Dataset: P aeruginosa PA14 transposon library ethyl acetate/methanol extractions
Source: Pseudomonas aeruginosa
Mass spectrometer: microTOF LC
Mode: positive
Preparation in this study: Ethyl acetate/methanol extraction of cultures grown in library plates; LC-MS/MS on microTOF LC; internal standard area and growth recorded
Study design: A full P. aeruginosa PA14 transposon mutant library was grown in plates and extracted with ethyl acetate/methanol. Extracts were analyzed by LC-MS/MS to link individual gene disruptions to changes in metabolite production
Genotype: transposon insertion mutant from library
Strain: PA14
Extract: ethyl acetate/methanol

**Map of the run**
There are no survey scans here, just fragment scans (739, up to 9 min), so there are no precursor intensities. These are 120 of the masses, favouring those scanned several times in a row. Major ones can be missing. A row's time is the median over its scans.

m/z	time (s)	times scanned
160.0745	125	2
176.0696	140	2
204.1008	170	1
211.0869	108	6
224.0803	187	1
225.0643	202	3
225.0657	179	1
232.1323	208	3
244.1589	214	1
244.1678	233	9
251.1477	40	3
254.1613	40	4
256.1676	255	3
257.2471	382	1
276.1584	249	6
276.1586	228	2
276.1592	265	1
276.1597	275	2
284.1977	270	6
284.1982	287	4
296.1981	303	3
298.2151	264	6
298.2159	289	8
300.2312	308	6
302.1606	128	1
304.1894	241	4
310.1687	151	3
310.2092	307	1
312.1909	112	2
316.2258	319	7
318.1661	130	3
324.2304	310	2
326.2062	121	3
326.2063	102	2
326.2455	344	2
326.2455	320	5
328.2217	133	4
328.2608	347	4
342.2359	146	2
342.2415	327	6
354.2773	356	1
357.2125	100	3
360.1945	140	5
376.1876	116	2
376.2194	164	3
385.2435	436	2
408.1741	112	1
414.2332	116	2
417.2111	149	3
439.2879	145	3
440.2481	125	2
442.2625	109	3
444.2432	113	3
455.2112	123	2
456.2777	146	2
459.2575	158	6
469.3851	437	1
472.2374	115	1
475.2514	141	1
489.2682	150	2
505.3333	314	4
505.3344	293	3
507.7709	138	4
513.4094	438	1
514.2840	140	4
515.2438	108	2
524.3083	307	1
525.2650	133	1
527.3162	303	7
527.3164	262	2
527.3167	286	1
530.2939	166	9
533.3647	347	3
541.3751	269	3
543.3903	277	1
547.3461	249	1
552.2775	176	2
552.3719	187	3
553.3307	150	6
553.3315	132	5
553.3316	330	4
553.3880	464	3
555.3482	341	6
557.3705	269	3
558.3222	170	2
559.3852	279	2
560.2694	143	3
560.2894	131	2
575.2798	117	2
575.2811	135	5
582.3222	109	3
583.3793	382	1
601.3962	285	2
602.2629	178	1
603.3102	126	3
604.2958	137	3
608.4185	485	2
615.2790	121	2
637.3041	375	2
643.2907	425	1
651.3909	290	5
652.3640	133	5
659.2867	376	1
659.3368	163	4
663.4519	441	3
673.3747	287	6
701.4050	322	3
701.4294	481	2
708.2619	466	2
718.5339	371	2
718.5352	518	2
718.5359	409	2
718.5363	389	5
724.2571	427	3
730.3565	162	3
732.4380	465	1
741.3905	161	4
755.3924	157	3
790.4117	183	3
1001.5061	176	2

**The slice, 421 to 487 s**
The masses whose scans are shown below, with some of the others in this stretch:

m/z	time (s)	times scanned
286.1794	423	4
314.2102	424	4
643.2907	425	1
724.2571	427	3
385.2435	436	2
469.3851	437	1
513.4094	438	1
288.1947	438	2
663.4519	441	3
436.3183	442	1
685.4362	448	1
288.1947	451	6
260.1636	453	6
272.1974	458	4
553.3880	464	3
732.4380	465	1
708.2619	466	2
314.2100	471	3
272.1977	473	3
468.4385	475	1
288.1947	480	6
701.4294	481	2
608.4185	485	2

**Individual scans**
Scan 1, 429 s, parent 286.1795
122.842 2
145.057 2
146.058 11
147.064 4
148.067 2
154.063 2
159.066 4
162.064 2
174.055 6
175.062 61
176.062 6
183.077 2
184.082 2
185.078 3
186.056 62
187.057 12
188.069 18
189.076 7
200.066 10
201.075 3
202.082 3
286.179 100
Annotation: Reads as calcium adduct ion (CaC15H29NNa+). Confidence 0.79.

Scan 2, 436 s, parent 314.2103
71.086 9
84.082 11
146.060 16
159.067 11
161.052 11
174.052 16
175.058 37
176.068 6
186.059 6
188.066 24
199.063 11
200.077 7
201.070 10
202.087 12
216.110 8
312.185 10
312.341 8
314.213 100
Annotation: Likely formula C20H27NO2 ([M+H]+, ion C20H28NO2+).

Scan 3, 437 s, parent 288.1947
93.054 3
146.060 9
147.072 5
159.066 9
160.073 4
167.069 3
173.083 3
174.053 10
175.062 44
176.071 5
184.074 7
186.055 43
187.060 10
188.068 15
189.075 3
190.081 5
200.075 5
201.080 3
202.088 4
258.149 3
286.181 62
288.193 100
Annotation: The ion is C18H26NO2+.

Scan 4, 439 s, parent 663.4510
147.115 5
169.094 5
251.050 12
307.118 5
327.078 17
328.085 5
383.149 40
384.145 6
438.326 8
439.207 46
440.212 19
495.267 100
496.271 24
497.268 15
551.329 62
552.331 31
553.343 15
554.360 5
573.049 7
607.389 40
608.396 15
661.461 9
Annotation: Likely Tris(2,4-di-tert-butylphenyl)phosphate, CC(C)(C)c1ccc(OP(=O)(Oc2ccc(C(C)(C)C)cc2C(C)(C)C)Oc2ccc(C(C)(C)C)cc2C(C)(C)C)c(C(C)(C)C)c1 (C42H63O4P, [M+H]+). Confidence 0.81.
Ranked candidates for C42H63O4P [M+H]+:
Tris(2,4-di-tert-butylphenyl)phosphate, CC(C)(C)c1ccc(OP(=O)(Oc2ccc(C(C)(C)C)cc2C(C)(C)C)Oc2ccc(C(C)(C)C)cc2C(C)(C)C)c(C(C)(C)C)c1, p=81%
not listed, p=19%
Annotated peaks:
m/z 147.115 C11H15+
m/z 439.207 C26H32O4P+
m/z 495.267 C30H40O4P+ (C12H24 lost)
m/z 551.329 C34H48O4P+ (C8H16 lost)
m/z 553.343 C34H50O4P+ (C8H14 lost)
m/z 607.389 C38H56O4P+ (C4H8 lost)

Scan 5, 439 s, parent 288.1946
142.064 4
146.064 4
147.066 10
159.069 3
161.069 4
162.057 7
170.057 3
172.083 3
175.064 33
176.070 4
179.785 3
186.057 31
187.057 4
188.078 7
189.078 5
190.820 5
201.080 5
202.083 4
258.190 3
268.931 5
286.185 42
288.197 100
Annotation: Ion formula probably C18H26NO2+. A better scan would help confirm this.

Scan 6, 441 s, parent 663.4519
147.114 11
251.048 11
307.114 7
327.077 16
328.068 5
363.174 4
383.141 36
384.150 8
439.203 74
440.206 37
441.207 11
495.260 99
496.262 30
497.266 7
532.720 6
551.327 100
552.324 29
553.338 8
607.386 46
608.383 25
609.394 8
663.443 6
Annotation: Likely Tris(2,4-di-tert-butylphenyl)phosphate, CC(C)(C)c1ccc(OP(=O)(Oc2ccc(C(C)(C)C)cc2C(C)(C)C)Oc2ccc(C(C)(C)C)cc2C(C)(C)C)c(C(C)(C)C)c1 (C42H63O4P, [M+H]+). Confidence 0.83. Likely class: Organic phosphoric acids and derivatives.
Ranked candidates for C42H63O4P [M+H]+:
Tris(2,4-di-tert-butylphenyl)phosphate, CC(C)(C)c1ccc(OP(=O)(Oc2ccc(C(C)(C)C)cc2C(C)(C)C)Oc2ccc(C(C)(C)C)cc2C(C)(C)C)c(C(C)(C)C)c1, p=83%
not listed, p=17%
Annotated peaks:
m/z 307.114 C23H15O+
m/z 383.141 C22H24O4P+
m/z 439.203 C26H32O4P+
m/z 495.260 C30H40O4P+ (C12H24 lost)
m/z 551.327 C34H48O4P+ (C8H16 lost)
m/z 553.338 C34H50O4P+ (C8H14 lost)
m/z 607.386 C38H56O4P+ (C4H8 lost)

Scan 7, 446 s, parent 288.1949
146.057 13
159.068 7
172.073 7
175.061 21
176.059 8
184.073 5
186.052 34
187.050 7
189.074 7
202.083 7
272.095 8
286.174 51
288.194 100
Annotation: Ion formula probably C18H26NO2+. A better scan would help confirm this.

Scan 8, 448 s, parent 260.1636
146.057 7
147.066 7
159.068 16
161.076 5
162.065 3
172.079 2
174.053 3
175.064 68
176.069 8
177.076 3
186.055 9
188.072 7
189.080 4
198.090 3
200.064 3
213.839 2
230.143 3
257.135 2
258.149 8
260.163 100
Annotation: Likely formula C16H21NO2 ([M+H]+, ion C16H22NO2+). Confidence 0.75.
Ranked candidates for C16H21NO2 [M+H]+:
2-heptyl-3-hydroxy-4(1H)-Quinolone, CCCCCCCc1nc2ccccc2c(O)c1O, p=25%
not listed, p=75%
Annotated peaks:
m/z 188.072 C11H10NO2+ (C5H12 lost)
m/z 198.090 C13H12NO+
m/z 260.163 C16H22NO2+ precursor

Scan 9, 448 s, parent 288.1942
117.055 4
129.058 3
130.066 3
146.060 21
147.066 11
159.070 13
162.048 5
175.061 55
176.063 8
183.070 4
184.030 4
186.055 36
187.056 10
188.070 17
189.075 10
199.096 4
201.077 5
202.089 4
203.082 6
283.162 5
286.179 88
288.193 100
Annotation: The ion is C18H26NO2+.

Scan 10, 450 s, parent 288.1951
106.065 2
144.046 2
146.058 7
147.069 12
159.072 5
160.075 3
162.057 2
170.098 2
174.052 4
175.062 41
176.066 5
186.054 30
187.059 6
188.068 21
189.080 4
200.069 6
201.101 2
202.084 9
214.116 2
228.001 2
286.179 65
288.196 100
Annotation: The ion is C18H26NO2+.

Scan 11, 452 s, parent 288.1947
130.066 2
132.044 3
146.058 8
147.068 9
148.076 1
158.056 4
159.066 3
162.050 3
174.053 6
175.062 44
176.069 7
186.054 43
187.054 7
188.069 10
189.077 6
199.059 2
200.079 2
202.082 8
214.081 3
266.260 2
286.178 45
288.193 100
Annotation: The ion is C18H26NO2+.

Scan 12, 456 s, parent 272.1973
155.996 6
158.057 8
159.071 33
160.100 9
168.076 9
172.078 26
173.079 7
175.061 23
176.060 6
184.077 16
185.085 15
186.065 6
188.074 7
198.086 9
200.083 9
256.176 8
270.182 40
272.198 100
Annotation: Reads as magnesium adduct ion (MgC13H27N3Na+). A better scan would help confirm this. Confidence 0.52.

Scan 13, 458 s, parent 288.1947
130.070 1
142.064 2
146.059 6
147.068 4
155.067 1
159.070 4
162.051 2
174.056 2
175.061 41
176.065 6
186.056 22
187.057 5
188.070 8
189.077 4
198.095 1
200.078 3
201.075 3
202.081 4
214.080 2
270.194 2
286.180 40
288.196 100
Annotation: The ion is C18H26NO2+.

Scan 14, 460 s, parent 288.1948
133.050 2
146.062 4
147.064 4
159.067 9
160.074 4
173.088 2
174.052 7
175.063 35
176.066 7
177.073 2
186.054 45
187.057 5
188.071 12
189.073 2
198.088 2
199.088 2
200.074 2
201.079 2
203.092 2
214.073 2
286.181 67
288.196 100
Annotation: The ion is C18H26NO2+.

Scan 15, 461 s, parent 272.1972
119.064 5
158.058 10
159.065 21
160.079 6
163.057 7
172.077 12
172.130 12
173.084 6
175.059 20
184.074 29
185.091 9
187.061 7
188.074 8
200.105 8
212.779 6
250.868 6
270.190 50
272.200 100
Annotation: Reads as magnesium adduct ion (MgC13H27N3Na+). A better scan would help confirm this. Confidence 0.54.

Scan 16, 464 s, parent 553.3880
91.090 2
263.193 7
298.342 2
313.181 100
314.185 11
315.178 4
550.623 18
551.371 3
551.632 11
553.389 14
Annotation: Ion formula probably C30H58NaO5S+. Confidence 0.71.
Ranked candidates for C30H58O5S [M+Na]+:
Didodecyl 3,3'-sulphinylbispropionate, CCCCCCCCCCCCOC(=O)CC[S+]([O-])CCC(=O)OCCCCCCCCCCCC, p=37%
not listed, p=63%

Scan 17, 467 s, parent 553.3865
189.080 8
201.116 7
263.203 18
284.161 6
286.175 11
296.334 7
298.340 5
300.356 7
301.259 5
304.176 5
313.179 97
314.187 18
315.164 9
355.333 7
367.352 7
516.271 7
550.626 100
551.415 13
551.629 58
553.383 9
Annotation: Ion formula probably C30H58NaO5S+. This ion alone may not settle the call. Some main peaks are unassigned, so the spectrum may be mixed.

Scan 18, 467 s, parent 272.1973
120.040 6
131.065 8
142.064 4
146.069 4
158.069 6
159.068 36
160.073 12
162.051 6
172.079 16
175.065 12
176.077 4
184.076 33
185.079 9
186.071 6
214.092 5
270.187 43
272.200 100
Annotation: Reads as magnesium adduct ion (MgC13H27N3Na+). A better scan would help confirm this. Confidence 0.57.

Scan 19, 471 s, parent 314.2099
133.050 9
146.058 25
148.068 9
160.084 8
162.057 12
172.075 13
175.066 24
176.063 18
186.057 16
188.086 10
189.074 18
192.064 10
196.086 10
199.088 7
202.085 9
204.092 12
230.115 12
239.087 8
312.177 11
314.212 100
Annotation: Ion formula probably C20H28NO2+. A better scan would help confirm this.

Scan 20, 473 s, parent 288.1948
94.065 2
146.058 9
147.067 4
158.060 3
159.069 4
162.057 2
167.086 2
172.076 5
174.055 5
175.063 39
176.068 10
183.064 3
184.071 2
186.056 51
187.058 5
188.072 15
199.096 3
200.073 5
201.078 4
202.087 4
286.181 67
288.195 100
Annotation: The ion is C18H26NO2+.

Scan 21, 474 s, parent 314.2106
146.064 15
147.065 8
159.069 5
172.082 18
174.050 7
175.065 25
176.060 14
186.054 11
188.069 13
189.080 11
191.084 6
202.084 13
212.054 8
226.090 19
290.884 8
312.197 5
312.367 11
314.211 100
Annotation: Likely formula C20H27NO2 ([M+H]+, ion C20H28NO2+).

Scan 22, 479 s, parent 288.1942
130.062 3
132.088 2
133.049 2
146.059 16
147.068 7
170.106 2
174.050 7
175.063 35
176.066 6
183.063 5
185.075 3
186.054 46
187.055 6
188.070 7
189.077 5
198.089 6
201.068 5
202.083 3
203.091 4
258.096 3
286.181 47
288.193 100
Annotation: Ion formula probably C18H26NO2+. A better scan would help confirm this.

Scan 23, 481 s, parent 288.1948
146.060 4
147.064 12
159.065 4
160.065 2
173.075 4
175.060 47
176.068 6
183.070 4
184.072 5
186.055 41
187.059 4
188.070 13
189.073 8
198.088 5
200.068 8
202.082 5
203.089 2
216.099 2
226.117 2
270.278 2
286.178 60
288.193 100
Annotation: Ion formula probably C18H26NO2+. A better scan would help confirm this.

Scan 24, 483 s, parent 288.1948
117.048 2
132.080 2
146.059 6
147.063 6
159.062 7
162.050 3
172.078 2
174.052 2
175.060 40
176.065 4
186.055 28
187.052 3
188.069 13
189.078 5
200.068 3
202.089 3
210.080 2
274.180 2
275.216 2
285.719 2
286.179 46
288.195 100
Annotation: Ion formula probably C18H26NO2+. A better scan would help confirm this.

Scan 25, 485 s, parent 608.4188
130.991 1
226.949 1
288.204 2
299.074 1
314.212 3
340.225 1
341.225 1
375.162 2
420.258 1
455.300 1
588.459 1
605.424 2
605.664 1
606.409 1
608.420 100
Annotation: Ion formula probably C36H60NNaO3P+. This ion alone may not settle the call.

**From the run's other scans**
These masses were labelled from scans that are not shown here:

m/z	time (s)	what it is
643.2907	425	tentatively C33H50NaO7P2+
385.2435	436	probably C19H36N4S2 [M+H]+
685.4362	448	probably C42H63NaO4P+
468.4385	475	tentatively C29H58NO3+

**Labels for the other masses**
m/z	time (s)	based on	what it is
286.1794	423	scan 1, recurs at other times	probably a calcium adduct ion (perhaps background, or a peak's tail)
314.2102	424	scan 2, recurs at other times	probably C20H27NO2 [M+H]+ (perhaps background, or a peak's tail)
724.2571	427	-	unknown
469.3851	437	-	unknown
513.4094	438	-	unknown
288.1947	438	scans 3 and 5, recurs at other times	probably C18H26NO2+ (perhaps background, or a peak's tail)
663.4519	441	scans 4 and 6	likely Tris(2,4-di-tert-butylphenyl)phosphate, C42H63O4P [M+H]+, usually a lab contaminant
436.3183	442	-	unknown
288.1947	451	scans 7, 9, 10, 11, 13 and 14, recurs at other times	tentatively C18H26NO2+ (perhaps background, or a peak's tail)
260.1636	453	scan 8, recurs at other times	probably C16H21NO2 [M+H]+ (perhaps background, or a peak's tail)
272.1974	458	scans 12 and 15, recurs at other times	probably a magnesium adduct ion (perhaps background, or a peak's tail)
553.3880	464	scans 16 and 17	tentatively C30H58NaO5S+
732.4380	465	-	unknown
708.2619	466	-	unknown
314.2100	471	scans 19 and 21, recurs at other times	probably C20H27NO2 [M+H]+ (perhaps background, or a peak's tail)
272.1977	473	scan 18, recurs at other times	probably a magnesium adduct ion (perhaps background, or a peak's tail)
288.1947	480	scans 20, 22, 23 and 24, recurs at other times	probably C18H26NO2+ (perhaps background, or a peak's tail)
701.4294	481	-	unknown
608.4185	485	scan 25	tentatively C36H60NNaO3P+